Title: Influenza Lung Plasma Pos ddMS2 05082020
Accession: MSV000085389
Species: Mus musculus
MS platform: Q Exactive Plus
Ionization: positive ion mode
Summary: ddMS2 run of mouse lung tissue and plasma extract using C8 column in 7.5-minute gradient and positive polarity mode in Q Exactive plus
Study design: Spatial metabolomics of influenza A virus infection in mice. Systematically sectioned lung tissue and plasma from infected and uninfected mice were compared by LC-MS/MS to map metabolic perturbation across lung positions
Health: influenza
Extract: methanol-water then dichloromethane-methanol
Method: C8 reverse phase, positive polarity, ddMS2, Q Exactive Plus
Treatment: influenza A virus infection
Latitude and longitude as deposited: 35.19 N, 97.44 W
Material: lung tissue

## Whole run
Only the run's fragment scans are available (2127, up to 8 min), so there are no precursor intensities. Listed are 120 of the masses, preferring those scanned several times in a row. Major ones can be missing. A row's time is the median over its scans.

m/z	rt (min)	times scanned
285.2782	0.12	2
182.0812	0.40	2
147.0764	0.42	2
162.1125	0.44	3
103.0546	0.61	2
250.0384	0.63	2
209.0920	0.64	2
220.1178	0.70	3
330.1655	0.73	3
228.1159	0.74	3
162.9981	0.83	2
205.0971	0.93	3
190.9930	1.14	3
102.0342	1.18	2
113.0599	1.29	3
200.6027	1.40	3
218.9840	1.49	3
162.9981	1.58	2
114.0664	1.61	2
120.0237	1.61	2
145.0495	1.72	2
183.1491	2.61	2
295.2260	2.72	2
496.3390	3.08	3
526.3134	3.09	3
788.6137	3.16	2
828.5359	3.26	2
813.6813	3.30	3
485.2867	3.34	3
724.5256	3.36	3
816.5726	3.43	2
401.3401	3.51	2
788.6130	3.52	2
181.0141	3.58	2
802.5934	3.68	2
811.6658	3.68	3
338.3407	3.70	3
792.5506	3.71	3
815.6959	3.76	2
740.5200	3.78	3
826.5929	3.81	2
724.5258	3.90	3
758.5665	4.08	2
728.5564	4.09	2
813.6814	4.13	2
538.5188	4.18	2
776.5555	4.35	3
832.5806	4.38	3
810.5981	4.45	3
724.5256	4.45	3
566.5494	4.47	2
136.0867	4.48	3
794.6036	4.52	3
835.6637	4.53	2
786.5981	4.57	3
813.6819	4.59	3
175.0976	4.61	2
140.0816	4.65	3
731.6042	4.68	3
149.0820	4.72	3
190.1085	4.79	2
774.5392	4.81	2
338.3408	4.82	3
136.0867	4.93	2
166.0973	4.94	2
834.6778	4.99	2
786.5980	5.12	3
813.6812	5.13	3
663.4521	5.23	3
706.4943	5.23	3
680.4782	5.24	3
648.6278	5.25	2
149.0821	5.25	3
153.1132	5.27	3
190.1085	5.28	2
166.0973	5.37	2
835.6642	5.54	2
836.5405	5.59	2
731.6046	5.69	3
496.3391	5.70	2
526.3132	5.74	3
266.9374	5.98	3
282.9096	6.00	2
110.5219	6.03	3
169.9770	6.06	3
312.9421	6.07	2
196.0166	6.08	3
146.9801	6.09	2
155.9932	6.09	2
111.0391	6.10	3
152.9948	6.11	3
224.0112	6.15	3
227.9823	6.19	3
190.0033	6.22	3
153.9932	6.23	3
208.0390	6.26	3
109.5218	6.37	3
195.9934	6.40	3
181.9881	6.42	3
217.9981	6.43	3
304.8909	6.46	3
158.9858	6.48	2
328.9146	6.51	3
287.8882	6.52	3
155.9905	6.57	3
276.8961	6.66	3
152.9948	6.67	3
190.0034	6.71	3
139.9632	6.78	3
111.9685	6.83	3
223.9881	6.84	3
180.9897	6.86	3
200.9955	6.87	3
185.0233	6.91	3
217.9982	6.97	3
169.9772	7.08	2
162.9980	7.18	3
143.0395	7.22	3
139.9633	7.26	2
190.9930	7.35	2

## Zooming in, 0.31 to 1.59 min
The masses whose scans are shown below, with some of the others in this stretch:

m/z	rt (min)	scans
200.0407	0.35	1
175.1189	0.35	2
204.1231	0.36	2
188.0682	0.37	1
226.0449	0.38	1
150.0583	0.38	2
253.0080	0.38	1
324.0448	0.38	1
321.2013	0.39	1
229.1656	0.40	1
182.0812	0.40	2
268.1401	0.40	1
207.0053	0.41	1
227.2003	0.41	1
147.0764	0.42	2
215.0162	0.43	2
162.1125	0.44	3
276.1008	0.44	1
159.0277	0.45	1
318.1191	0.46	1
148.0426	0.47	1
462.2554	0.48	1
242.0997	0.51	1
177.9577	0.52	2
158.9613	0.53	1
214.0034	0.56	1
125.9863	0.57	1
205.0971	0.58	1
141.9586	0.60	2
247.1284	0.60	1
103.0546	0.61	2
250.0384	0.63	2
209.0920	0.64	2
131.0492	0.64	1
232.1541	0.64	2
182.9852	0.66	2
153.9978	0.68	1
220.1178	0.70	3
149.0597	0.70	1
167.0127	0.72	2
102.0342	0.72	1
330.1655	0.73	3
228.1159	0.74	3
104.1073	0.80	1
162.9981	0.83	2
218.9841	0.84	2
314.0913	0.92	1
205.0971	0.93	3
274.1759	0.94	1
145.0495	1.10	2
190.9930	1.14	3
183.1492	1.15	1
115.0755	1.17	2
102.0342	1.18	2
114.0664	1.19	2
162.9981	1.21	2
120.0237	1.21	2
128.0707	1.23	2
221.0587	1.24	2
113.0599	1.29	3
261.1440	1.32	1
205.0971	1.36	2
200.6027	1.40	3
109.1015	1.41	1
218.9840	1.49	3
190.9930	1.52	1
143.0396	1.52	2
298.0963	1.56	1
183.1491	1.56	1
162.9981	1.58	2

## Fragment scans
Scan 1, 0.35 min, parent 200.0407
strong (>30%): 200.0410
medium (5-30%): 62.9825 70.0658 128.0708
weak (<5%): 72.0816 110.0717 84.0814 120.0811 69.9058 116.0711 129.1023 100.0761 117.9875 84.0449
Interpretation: Formula: undetermined. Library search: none.

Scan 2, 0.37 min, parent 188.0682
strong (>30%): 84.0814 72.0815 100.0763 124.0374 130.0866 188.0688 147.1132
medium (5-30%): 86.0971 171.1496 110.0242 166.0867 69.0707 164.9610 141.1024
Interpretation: By mass alone: 110.0242 C5H4NO2+, 100.0763 C5H10NO+, 84.0814 C5H10N+, 69.0707 C5H9+. Formula: undetermined. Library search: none.

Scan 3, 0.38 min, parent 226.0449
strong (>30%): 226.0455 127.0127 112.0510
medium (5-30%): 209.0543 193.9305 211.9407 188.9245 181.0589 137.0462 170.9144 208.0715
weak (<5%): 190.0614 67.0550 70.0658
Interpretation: By mass alone: 112.0510 C4H6N3O+. Formula: undetermined. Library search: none.

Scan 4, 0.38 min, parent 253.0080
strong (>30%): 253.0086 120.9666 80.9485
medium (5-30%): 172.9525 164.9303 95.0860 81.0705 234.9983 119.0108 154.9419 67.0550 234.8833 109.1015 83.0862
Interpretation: Mass differences fit H2O to 234.9983, C5H8O4 to 120.9666. Formula: undetermined. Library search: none.

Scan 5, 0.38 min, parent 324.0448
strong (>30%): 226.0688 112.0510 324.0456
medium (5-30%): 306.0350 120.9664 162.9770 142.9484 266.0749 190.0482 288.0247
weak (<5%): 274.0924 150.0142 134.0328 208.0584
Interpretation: Tentatively N-Acetyl-D-Glucosamine 6-Phosphate, CC(=O)NC1C(O)OC(COP(=O)(O)O)C(O)C1O (C8H16NO9P, [M+Na]+).
Candidates for C8H16NO9P [M+Na]+, with the chance of each:
  51% N-Acetyl-D-Glucosamine 6-Phosphate, CC(=O)NC1C(O)OC(COP(=O)(O)O)C(O)C1O
  49% other
Peak formulas, by exact mass:
  324.0456 = precursor
  306.0350 = C8H14NNaO8P+
  226.0688 = C8H13NNaO5+
  190.0482 = C3H13NO6P+
  162.9770 = C2H5NaO5P+

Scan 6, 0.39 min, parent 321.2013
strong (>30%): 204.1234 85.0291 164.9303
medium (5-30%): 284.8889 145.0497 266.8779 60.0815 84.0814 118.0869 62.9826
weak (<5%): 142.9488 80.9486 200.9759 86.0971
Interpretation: By mass alone: 118.0869 C5H12NO2+, 85.0291 C4H5O2+, 84.0814 C5H10N+, 60.0815 C3H10N+. Formula: undetermined. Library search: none.

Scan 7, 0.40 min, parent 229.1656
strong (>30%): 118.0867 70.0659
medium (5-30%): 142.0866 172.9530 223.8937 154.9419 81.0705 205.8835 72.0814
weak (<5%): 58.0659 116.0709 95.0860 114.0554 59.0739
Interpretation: By mass alone: 118.0867 C5H12NO2+, 72.0814 C4H10N+, 70.0659 C4H8N+. Tentative formulas, best first: C10H21N4O2+, score 0.21. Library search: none.

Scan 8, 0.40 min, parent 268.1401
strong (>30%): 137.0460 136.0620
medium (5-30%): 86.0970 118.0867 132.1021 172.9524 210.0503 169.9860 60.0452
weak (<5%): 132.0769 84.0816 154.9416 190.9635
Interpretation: Likely formula C11H17N5O3 ([M+H]+, ion C11H18N5O3+). Class: Carboxylic acids and derivatives.
Peak formulas, by exact mass:
  137.0460 = C5H5N4O+
  136.0620 = C5H6N5+
  132.1021 = C6H14NO2+
  132.0769 = C4H10N3O2+
  118.0867 = C5H12NO2+
  86.0970 = C5H12N+
  60.0452 = C2H6NO+

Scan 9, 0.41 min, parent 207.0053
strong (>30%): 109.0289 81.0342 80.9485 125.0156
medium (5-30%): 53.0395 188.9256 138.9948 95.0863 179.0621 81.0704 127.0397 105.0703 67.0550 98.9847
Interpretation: Tentative composition C6H8O6P+. Another ion of the same compound would help confirm this.
Peak formulas, by exact mass:
  127.0397 = C6H7O3+
  109.0289 = C6H5O2+
  98.9847 = H4O4P+
  81.0342 = C5H5O+
  67.0550 = C5H7+
  53.0395 = C4H5+

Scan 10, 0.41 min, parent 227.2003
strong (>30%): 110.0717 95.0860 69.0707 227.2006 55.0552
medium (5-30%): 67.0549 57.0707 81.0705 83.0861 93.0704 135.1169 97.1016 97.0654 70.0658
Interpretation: By mass alone: 97.1016 C7H13+, 97.0654 C6H9O+, 95.0860 C7H11+, 83.0861 C6H11+, 81.0705 C6H9+, 69.0707 C5H9+, 67.0549 C5H7+, 57.0707 C4H9+, 55.0552 C4H7+. Formula: undetermined. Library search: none.

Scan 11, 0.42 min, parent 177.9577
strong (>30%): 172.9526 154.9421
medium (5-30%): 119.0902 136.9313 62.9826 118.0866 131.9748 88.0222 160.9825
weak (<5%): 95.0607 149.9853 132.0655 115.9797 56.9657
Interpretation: Likely inorganic or metal-containing ion.

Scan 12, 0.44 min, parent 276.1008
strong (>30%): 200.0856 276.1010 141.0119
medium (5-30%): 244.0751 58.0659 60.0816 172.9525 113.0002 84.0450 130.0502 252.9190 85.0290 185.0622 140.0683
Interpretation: Mass differences fit CH4O to 244.0751. By mass alone: 130.0502 C5H8NO3+, 85.0290 C4H5O2+, 84.0450 C4H6NO+, 60.0816 C3H10N+, 58.0659 C3H8N+. Tentative formulas, best first: C10H18N3O4S+, score 0.46. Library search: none.

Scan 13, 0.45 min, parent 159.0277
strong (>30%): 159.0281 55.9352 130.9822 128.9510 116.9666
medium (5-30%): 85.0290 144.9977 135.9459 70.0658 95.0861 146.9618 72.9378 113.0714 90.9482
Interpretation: Likely inorganic or metal-containing ion. This scan alone may not settle the call.

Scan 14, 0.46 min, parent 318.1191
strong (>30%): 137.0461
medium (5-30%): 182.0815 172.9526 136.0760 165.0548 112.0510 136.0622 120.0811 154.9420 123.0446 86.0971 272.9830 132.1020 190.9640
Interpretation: Tentative composition C13H20NO8+. Possibly formed in the source.

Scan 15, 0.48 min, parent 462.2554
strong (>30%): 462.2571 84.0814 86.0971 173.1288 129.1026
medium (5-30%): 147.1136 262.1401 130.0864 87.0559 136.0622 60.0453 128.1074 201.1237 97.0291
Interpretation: Likely formula C19H35N5O8 ([M+H]+, ion C19H36N5O8+).
Candidates for C19H35N5O8 [M+H]+, with the chance of each:
  8% CC(C)CC(NC(=O)C(N)CO)C(=O)NC(CC(=O)O)C(=O)NC(CCCCN)C(=O)O (in silico)
  5% CCC(C)C(NC(=O)C(N)CO)C(=O)NC(CC(=O)O)C(=O)NC(CCCCN)C(=O)O (in silico)
  87% other
Peak formulas, by exact mass:
  462.2571 = precursor
  262.1401 = C10H20N3O5+
  201.1237 = C9H17N2O3+
  173.1288 = C8H17N2O2+
  147.1136 = C6H15N2O2+
  136.0622 = C5H6N5+
  130.0864 = C6H12NO2+
  129.1026 = C6H13N2O+
  128.1074 = C7H14NO+
  97.0291 = C5H5O2+
  87.0559 = C3H7N2O+
  86.0971 = C5H12N+
  84.0814 = C5H10N+
  60.0453 = C2H6NO+

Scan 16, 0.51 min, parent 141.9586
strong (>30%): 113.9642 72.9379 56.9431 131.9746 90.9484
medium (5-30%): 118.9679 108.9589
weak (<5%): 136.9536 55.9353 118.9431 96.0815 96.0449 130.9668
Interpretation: Likely inorganic or metal-containing ion.

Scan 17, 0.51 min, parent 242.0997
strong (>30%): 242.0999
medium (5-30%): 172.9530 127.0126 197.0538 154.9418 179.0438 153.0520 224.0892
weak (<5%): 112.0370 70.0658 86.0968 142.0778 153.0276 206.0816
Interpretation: Ion formula C9H17NNaO5+; adduct and structure open. Another ion of the same compound would help confirm this.

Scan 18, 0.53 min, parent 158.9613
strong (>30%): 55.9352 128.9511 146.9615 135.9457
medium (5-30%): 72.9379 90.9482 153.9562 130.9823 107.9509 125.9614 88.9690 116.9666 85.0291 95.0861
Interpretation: Likely salt cluster ion.

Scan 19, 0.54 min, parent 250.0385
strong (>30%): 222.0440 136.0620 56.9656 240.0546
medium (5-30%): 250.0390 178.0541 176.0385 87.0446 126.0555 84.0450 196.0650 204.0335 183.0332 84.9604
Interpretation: Mass differences fit CO to 222.0440, C2H2O3 to 176.0385. By mass alone: 126.0555 C6H8NO2+, 87.0446 C4H7O2+, 84.0450 C4H6NO+. Formula: undetermined. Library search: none.

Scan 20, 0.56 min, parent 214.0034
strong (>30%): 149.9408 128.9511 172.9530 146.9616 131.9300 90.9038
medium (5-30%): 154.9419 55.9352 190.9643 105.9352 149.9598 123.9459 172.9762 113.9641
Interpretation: Likely inorganic or metal-containing ion.

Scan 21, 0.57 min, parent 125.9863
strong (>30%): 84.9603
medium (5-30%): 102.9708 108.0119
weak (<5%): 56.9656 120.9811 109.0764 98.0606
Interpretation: Likely calcium adduct ion: CaC3H4NO2+.

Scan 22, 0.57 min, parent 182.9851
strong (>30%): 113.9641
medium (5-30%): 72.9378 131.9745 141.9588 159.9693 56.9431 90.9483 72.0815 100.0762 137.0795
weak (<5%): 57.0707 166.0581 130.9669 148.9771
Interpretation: Likely inorganic or metal-containing ion.

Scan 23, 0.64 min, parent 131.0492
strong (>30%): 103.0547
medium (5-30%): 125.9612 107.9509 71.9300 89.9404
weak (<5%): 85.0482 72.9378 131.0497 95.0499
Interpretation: Ion formula C9H7O+; adduct and structure open.
Peak formulas, by exact mass:
  131.0497 = precursor
  103.0547 = C8H7+

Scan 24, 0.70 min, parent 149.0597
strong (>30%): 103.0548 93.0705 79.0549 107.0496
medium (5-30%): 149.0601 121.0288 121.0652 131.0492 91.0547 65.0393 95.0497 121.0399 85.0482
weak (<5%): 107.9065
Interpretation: Ion formula C9H9O2+; adduct and structure open.
Peak formulas, by exact mass:
  149.0601 = precursor
  131.0492 = C9H7O+
  121.0652 = C8H9O+
  121.0288 = C7H5O2+
  107.0496 = C7H7O+
  103.0548 = C8H7+
  95.0497 = C6H7O+
  93.0705 = C7H9+
  91.0547 = C7H7+
  79.0549 = C6H7+
  65.0393 = C5H5+

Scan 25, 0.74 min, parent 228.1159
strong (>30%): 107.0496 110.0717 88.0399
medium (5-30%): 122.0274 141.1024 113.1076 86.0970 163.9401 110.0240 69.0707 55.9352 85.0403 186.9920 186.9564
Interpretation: By mass alone: 113.1076 C6H13N2+, 110.0717 C5H8N3+, 107.0496 C7H7O+, 86.0970 C5H12N+, 85.0403 C3H5N2O+, 69.0707 C5H9+. Formula: undetermined. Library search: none.

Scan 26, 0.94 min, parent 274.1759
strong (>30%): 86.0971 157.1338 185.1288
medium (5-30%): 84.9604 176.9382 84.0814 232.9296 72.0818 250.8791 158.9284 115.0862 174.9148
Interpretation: Likely formula C12H23N3O4 ([M+H]+, ion C12H24N3O4+).
Candidates for C12H23N3O4 [M+H]+, with the chance of each:
  27% Leu-Ala-Ala, CC(C)CC(N)C(=O)NC(C)C(=O)NC(C)C(=O)O
  11% Ile-Ala-Ala, CCC(C)C(N)C(=O)NC(C)C(=O)NC(C)C(=O)O
  6% Ala-Ile-Ala, CCC(C)C(NC(=O)C(C)N)C(=O)NC(C)C(=O)O
  4% Ala-Leu-Ala, CC(C)CC(NC(=O)C(C)N)C(=O)NC(C)C(=O)O
  52% other
Peak formulas, by exact mass:
  185.1288 = C9H17N2O2+
  157.1338 = C8H17N2O+
  115.0862 = C5H11N2O+
  86.0971 = C5H12N+
  84.0814 = C5H10N+
  72.0818 = C4H10N+

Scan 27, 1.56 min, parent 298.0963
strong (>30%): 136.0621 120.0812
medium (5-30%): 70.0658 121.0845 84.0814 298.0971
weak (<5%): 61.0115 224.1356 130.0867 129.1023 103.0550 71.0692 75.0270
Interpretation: C11H15N5O3S, [M+H]+: 5'-methylthioadenosine or an isomer (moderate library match). CSCC1OC(n2cnc3c(N)ncnc32)C(O)C1O.
Peak formulas, by exact mass:
  298.0971 = precursor
  136.0621 = C5H6N5+
  75.0270 = C3H7S+
  61.0115 = C2H5S+

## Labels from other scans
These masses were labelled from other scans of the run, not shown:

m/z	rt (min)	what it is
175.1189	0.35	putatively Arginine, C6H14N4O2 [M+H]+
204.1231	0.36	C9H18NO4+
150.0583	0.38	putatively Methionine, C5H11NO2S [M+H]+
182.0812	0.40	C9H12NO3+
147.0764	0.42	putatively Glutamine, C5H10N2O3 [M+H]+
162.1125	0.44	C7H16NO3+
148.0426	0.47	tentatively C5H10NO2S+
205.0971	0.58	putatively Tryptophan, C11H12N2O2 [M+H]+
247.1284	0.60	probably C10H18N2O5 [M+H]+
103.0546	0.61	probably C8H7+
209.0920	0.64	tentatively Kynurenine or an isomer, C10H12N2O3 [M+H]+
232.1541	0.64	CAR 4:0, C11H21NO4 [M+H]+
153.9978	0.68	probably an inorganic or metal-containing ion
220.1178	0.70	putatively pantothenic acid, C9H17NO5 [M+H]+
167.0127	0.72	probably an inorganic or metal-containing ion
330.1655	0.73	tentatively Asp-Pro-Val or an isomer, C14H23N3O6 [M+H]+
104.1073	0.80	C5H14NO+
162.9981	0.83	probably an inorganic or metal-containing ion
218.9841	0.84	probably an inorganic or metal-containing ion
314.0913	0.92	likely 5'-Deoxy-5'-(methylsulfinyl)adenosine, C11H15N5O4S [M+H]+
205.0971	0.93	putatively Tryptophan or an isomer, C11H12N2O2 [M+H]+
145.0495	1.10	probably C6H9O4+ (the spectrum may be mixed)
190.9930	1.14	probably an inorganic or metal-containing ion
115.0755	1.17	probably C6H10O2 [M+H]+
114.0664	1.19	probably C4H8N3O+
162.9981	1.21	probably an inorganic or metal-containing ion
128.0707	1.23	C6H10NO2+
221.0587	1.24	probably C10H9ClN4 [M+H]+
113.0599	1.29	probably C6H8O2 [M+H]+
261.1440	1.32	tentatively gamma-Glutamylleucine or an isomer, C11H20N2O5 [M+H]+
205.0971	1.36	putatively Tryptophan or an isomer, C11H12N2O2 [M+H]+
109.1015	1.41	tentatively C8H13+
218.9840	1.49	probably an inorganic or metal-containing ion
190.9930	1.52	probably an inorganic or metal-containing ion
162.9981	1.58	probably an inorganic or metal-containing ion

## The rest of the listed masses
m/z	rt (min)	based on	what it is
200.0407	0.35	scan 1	not assigned
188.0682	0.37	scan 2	not assigned
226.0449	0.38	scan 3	not assigned
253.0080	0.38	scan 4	not assigned
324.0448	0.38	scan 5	tentatively N-Acetyl-D-Glucosamine 6-Phosphate, C8H16NO9P [M+Na]+
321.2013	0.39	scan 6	not assigned
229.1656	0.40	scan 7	not assigned
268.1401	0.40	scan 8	probably C11H17N5O3 [M+H]+
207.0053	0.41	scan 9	tentatively C6H8O6P+
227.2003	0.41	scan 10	not assigned
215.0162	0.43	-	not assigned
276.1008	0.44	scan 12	not assigned
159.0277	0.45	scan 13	probably an inorganic or metal-containing ion
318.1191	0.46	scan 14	tentatively C13H20NO8+
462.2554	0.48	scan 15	probably C19H35N5O8 [M+H]+
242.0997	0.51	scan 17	probably C9H17NNaO5+
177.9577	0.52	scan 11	probably an inorganic or metal-containing ion
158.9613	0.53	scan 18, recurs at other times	probably a salt cluster ion (perhaps background, or a peak's tail)
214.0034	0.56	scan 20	probably an inorganic or metal-containing ion
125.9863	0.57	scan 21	probably a calcium adduct ion
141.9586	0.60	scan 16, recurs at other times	probably an inorganic or metal-containing ion (perhaps background, or a peak's tail)
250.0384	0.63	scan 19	not assigned
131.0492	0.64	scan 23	C9H7O+
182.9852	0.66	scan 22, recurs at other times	probably an inorganic or metal-containing ion (perhaps background, or a peak's tail)
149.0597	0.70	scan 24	C9H9O2+
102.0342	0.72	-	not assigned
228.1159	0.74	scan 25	not assigned
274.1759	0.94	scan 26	probably C12H23N3O4 [M+H]+
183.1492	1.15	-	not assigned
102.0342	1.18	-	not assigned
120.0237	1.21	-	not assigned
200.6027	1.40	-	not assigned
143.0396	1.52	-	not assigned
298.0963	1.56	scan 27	tentatively 5'-methylthioadenosine or an isomer, C11H15N5O3S [M+H]+
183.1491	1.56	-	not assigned